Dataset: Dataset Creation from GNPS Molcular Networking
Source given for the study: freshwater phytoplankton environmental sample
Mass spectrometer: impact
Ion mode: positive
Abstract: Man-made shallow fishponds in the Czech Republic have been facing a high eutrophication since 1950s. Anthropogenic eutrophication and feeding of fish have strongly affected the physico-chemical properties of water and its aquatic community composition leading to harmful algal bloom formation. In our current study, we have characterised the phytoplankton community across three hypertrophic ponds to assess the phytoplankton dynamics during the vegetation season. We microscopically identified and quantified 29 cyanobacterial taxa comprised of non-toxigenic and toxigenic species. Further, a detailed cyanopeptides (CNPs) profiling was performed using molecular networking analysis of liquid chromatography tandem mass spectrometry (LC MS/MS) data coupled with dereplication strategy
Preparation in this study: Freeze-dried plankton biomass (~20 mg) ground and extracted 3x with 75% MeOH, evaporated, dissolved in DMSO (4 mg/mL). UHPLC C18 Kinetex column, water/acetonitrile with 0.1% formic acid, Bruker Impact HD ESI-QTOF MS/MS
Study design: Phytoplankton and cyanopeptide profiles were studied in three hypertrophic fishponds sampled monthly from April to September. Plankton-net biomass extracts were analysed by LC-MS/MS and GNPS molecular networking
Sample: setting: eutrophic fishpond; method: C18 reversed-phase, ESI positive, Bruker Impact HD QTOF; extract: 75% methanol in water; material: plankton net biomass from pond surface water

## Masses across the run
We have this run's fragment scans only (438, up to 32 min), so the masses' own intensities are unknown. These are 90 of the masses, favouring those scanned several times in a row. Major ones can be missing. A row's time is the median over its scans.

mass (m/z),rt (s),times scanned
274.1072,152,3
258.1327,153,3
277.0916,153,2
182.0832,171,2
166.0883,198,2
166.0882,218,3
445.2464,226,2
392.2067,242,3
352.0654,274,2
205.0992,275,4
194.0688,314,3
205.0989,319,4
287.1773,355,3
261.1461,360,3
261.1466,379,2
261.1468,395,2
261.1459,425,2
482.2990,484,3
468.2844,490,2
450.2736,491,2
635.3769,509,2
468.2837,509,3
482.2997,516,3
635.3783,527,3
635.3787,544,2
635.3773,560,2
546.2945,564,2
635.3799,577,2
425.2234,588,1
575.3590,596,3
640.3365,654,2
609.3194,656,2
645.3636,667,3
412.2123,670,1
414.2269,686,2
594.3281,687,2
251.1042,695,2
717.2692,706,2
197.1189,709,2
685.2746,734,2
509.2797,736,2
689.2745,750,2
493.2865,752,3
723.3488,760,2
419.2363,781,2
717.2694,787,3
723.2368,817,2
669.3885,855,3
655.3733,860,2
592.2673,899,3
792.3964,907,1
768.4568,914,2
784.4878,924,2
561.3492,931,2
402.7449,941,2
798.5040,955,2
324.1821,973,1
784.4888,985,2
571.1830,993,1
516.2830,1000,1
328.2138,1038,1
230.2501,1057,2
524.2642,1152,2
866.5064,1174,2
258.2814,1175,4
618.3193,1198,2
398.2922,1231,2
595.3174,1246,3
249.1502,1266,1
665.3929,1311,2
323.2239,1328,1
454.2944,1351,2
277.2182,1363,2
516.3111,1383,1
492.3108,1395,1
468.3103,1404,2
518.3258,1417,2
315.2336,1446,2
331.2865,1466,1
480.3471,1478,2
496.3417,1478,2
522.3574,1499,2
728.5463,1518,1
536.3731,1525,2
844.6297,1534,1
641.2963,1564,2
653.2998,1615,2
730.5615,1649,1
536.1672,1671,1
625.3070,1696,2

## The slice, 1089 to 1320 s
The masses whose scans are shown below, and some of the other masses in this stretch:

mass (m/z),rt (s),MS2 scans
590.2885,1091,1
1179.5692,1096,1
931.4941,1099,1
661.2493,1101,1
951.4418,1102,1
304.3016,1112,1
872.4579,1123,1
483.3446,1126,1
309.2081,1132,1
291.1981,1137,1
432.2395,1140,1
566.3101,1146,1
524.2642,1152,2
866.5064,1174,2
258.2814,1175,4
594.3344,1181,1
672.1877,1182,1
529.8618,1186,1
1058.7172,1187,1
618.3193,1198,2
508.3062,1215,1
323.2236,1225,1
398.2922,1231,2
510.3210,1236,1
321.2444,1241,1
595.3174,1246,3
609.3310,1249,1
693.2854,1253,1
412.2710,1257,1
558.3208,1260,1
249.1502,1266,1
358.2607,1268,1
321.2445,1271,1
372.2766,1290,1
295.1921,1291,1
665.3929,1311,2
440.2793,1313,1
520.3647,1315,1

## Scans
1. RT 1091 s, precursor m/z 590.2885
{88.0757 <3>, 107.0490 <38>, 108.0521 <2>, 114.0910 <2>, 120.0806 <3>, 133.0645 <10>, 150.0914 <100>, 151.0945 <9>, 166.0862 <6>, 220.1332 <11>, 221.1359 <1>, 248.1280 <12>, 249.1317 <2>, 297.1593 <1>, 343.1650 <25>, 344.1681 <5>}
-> Likely formula C33H39N3O7 ([M+H]+, ion C33H40N3O7+). Estimated probability 0.99.
Structure candidates for C33H39N3O7 [M+H]+, most likely first: 0.21 CCCC(=O)NC(CCc1ccc(O)cc1)C(=O)NC(CCc1ccc(O)cc1)C(=O)NC(Cc1ccccc1)C(=O)O (in silico); 0.79 other

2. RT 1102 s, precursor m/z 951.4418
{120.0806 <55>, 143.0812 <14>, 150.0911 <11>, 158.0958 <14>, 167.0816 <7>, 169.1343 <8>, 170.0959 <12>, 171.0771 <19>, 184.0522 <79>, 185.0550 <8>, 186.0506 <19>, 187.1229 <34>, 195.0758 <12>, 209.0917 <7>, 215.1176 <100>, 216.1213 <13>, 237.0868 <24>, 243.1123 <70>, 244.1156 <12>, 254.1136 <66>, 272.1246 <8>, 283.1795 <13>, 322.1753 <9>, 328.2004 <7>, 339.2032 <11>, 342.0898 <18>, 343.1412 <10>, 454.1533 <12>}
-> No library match. No confident formula. Low-mass fragments fit 170.0959 C12H12N+, 169.1343 C9H17N2O+, 158.0958 C11H12N+, 120.0806 C8H10N+.

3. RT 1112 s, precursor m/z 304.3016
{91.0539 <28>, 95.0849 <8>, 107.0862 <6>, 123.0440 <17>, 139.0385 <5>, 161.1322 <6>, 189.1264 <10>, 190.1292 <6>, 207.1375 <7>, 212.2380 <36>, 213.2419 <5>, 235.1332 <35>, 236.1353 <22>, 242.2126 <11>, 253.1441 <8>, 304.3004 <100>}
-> Composition C21H38N+; not identified further.

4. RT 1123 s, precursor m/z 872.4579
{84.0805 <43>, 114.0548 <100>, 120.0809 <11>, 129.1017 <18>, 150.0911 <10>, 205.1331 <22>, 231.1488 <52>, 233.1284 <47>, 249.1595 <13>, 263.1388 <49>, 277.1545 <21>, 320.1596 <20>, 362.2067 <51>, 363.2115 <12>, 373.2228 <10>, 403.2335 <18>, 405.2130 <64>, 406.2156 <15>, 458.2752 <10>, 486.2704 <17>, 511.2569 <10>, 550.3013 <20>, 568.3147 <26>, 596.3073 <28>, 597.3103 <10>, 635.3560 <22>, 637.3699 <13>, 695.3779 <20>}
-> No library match. No confident formula. Low-mass fragments fit 120.0809 C8H10N+, 114.0548 C5H8NO2+, 84.0805 C5H10N+.

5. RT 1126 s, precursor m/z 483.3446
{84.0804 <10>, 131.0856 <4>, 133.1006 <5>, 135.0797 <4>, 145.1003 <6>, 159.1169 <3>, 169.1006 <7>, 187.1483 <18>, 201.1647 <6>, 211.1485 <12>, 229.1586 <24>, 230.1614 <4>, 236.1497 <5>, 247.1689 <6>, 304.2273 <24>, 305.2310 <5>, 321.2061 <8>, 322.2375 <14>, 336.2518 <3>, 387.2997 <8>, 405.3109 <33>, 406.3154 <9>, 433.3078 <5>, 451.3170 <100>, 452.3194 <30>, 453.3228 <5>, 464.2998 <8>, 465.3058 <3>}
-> Likely formula C26H46N2O6 ([M+H]+, ion C26H47N2O6+). Estimated probability 0.80.

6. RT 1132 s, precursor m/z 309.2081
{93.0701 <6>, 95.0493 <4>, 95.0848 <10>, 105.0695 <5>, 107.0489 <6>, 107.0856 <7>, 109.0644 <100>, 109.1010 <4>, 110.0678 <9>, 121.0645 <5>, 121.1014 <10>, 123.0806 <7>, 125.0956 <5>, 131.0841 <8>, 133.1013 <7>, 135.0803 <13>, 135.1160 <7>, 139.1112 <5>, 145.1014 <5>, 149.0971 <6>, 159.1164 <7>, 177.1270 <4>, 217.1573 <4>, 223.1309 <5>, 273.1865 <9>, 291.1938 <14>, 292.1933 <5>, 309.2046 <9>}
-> Composition C18H29O4+; not identified further. Estimated probability 0.98.

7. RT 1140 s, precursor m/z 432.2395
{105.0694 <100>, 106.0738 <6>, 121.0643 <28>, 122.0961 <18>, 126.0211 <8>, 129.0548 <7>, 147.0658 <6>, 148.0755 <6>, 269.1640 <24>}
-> Likely formula C24H30O6 ([M+NH4]+, ion C24H34NO6+). Estimated probability 0.95.

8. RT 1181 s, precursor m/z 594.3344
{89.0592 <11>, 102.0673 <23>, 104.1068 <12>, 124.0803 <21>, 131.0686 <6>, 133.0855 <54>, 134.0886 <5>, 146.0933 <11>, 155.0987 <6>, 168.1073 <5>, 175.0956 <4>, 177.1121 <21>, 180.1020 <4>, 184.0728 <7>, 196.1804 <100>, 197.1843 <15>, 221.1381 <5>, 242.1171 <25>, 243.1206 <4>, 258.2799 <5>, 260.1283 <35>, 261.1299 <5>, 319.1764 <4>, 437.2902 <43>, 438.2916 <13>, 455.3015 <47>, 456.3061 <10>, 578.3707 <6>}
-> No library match. No confident formula. Low-mass fragments fit 104.1068 C5H14NO+, 89.0592 C4H9O2+.

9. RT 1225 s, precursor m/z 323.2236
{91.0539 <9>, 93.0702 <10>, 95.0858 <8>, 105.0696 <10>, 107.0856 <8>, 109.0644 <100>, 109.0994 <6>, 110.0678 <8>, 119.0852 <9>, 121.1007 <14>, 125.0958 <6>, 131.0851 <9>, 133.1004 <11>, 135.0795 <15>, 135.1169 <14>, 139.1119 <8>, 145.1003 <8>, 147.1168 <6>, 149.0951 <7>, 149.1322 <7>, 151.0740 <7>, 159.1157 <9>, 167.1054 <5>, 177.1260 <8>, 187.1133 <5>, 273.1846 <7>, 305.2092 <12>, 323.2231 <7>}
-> Composition C19H31O4+; not identified further. Estimated probability 0.95.

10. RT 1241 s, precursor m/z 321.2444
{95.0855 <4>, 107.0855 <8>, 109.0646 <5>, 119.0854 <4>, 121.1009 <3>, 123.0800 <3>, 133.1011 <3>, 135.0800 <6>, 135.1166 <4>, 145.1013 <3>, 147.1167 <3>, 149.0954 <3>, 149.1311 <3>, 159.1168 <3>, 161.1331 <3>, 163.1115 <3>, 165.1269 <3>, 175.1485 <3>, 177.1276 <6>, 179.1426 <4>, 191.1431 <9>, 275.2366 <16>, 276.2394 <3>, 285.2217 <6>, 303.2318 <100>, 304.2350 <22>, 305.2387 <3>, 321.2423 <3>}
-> Likely formula C20H32O3 ([M+H]+, ion C20H33O3+). Estimated probability 0.95.

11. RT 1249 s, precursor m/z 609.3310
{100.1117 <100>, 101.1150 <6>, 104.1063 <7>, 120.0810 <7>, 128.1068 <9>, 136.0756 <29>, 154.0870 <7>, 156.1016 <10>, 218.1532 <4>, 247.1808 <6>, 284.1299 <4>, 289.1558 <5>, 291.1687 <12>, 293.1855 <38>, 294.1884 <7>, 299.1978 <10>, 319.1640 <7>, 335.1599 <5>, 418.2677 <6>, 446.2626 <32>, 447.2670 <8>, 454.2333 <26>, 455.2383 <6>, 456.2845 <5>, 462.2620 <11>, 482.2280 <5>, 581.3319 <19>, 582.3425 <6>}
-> Ion formula probably C33H45N4O7+. Estimated probability 0.80. Likely class: Peptidomimetics.
Structure candidates for C33H44N4O7 [M+H]+, most likely first: 0.09 CC(C)CC1C(=O)NC(Cc2ccccc2)C(=O)NC(C)C(=O)OC(C(C)C)C(=O)NC(Cc2ccc(O)cc2)C(=O)N1C (in silico); 0.05 CCC(C)C1C(=O)NC(C)C(=O)NC(C(C)C)C(=O)OC(Cc2ccccc2)C(=O)NC(Cc2ccc(O)cc2)C(=O)N1C (in silico); 0.86 other

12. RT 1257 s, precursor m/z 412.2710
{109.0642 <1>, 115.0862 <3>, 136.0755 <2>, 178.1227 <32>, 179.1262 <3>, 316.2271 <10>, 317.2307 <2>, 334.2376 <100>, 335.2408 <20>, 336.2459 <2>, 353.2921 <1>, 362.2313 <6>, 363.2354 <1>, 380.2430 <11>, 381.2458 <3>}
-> Ion formula probably C22H38NO6+. Estimated probability 0.69.

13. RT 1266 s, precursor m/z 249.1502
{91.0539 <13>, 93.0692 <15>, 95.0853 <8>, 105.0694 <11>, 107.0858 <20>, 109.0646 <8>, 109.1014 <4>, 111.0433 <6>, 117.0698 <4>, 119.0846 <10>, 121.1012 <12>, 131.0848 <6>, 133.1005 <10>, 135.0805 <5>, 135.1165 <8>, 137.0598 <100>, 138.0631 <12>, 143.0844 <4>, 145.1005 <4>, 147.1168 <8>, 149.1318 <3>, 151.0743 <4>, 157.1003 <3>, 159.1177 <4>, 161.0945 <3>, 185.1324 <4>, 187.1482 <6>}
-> Likely formula C15H20O3 ([M+H]+, ion C15H21O3+). Estimated probability 0.79.

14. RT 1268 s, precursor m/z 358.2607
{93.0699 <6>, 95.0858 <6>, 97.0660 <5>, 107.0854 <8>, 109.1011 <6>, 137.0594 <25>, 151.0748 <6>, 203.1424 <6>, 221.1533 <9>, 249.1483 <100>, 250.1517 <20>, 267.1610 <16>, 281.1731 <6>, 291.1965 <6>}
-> Likely formula C19H32O5 ([M+NH4]+, ion C19H36NO5+). Some main peaks are unassigned, so the spectrum may be mixed.

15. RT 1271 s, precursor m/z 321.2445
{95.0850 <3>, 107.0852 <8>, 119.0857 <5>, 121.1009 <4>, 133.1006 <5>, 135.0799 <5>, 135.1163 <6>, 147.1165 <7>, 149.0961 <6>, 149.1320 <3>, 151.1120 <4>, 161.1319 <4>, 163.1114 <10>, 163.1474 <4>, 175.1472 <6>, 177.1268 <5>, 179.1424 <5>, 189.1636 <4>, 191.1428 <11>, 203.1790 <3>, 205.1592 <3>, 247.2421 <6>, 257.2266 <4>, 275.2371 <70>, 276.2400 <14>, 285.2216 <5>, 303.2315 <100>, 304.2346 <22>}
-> Likely formula C20H32O3 ([M+H]+, ion C20H33O3+). Estimated probability 0.87.
Structure candidates for C20H32O3 [M+H]+, most likely first: 0.45 12,15-Epoxy-13,14-dimethyloctadeca-12,14,16-trienoic acid, CC=Cc1oc(CCCCCCCCCCC(=O)O)c(C)c1C; 0.06 6-Oxocativic acid, CC1=CC(=O)C2C(C)(C)CCCC2(C)C1CCC(C)CC(=O)O; 0.49 other

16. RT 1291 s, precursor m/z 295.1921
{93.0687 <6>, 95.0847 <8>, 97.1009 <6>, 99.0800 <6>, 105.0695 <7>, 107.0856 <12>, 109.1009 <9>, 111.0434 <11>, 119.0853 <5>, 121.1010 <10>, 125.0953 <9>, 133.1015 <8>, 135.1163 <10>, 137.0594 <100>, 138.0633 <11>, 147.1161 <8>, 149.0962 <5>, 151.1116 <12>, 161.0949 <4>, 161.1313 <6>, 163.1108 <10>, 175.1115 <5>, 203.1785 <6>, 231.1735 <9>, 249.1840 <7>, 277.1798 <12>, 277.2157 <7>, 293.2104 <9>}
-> Likely formula C17H26O4 ([M+H]+, ion C17H27O4+). Estimated probability 0.80.

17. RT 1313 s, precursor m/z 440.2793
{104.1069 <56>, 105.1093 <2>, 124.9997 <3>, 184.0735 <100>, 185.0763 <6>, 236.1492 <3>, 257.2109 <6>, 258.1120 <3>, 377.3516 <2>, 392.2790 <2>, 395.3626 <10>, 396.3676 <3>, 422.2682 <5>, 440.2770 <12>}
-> LPC 12:0, C20H42NO7P, [M+H]+; lysophosphatidylcholine by its class-specific fragments.

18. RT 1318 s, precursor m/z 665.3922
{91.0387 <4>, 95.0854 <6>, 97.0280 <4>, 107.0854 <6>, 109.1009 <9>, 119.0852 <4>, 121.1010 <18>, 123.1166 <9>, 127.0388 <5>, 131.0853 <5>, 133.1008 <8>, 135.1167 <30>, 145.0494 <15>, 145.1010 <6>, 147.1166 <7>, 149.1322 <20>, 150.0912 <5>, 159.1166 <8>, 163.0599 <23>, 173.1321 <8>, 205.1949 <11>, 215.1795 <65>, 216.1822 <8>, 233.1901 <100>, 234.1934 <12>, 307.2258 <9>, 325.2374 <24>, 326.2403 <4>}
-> Ion formula probably C36H57O11+. Estimated probability 0.76.

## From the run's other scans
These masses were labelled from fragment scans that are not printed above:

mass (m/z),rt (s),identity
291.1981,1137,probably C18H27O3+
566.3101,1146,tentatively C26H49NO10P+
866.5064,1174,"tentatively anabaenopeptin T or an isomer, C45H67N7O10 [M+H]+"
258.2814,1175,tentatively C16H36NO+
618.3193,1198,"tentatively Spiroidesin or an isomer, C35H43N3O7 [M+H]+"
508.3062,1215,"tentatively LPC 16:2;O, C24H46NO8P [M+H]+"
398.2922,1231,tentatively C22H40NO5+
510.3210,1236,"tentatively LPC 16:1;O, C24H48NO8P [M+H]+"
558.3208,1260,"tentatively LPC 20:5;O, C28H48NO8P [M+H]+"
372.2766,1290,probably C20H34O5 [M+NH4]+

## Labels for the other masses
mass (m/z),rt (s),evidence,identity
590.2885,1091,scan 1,probably C33H39N3O7 [M+H]+
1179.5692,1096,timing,probably [2M+H]+ of the molecule that gives 590.2885 (C33H39N3O7)
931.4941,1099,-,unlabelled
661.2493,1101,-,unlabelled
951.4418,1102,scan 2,unlabelled
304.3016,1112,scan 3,probably C21H38N+
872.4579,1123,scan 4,unlabelled
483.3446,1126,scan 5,probably C26H46N2O6 [M+H]+
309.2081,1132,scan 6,C18H29O4+
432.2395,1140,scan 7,probably C24H30O6 [M+NH4]+
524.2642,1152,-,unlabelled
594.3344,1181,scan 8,unlabelled
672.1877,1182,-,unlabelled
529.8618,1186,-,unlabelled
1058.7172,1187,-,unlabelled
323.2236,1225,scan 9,C19H31O4+
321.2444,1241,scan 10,probably C20H32O3 [M+H]+
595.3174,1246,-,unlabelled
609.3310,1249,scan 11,tentatively C33H45N4O7+
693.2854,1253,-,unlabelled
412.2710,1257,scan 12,tentatively C22H38NO6+
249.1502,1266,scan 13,probably C15H20O3 [M+H]+
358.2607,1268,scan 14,probably C19H32O5 [M+NH4]+ (the spectrum may be mixed)
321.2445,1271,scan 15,probably C20H32O3 [M+H]+
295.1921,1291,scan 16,probably C17H26O4 [M+H]+
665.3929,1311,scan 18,tentatively C36H57O11+
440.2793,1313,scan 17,"LPC 12:0, C20H42NO7P [M+H]+"
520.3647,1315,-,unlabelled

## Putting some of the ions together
- At 1091 s, 2 masses probably come from one molecule, C33H39N3O7: 590.2885 [M+H]+ and 1179.5692 [2M+H]+.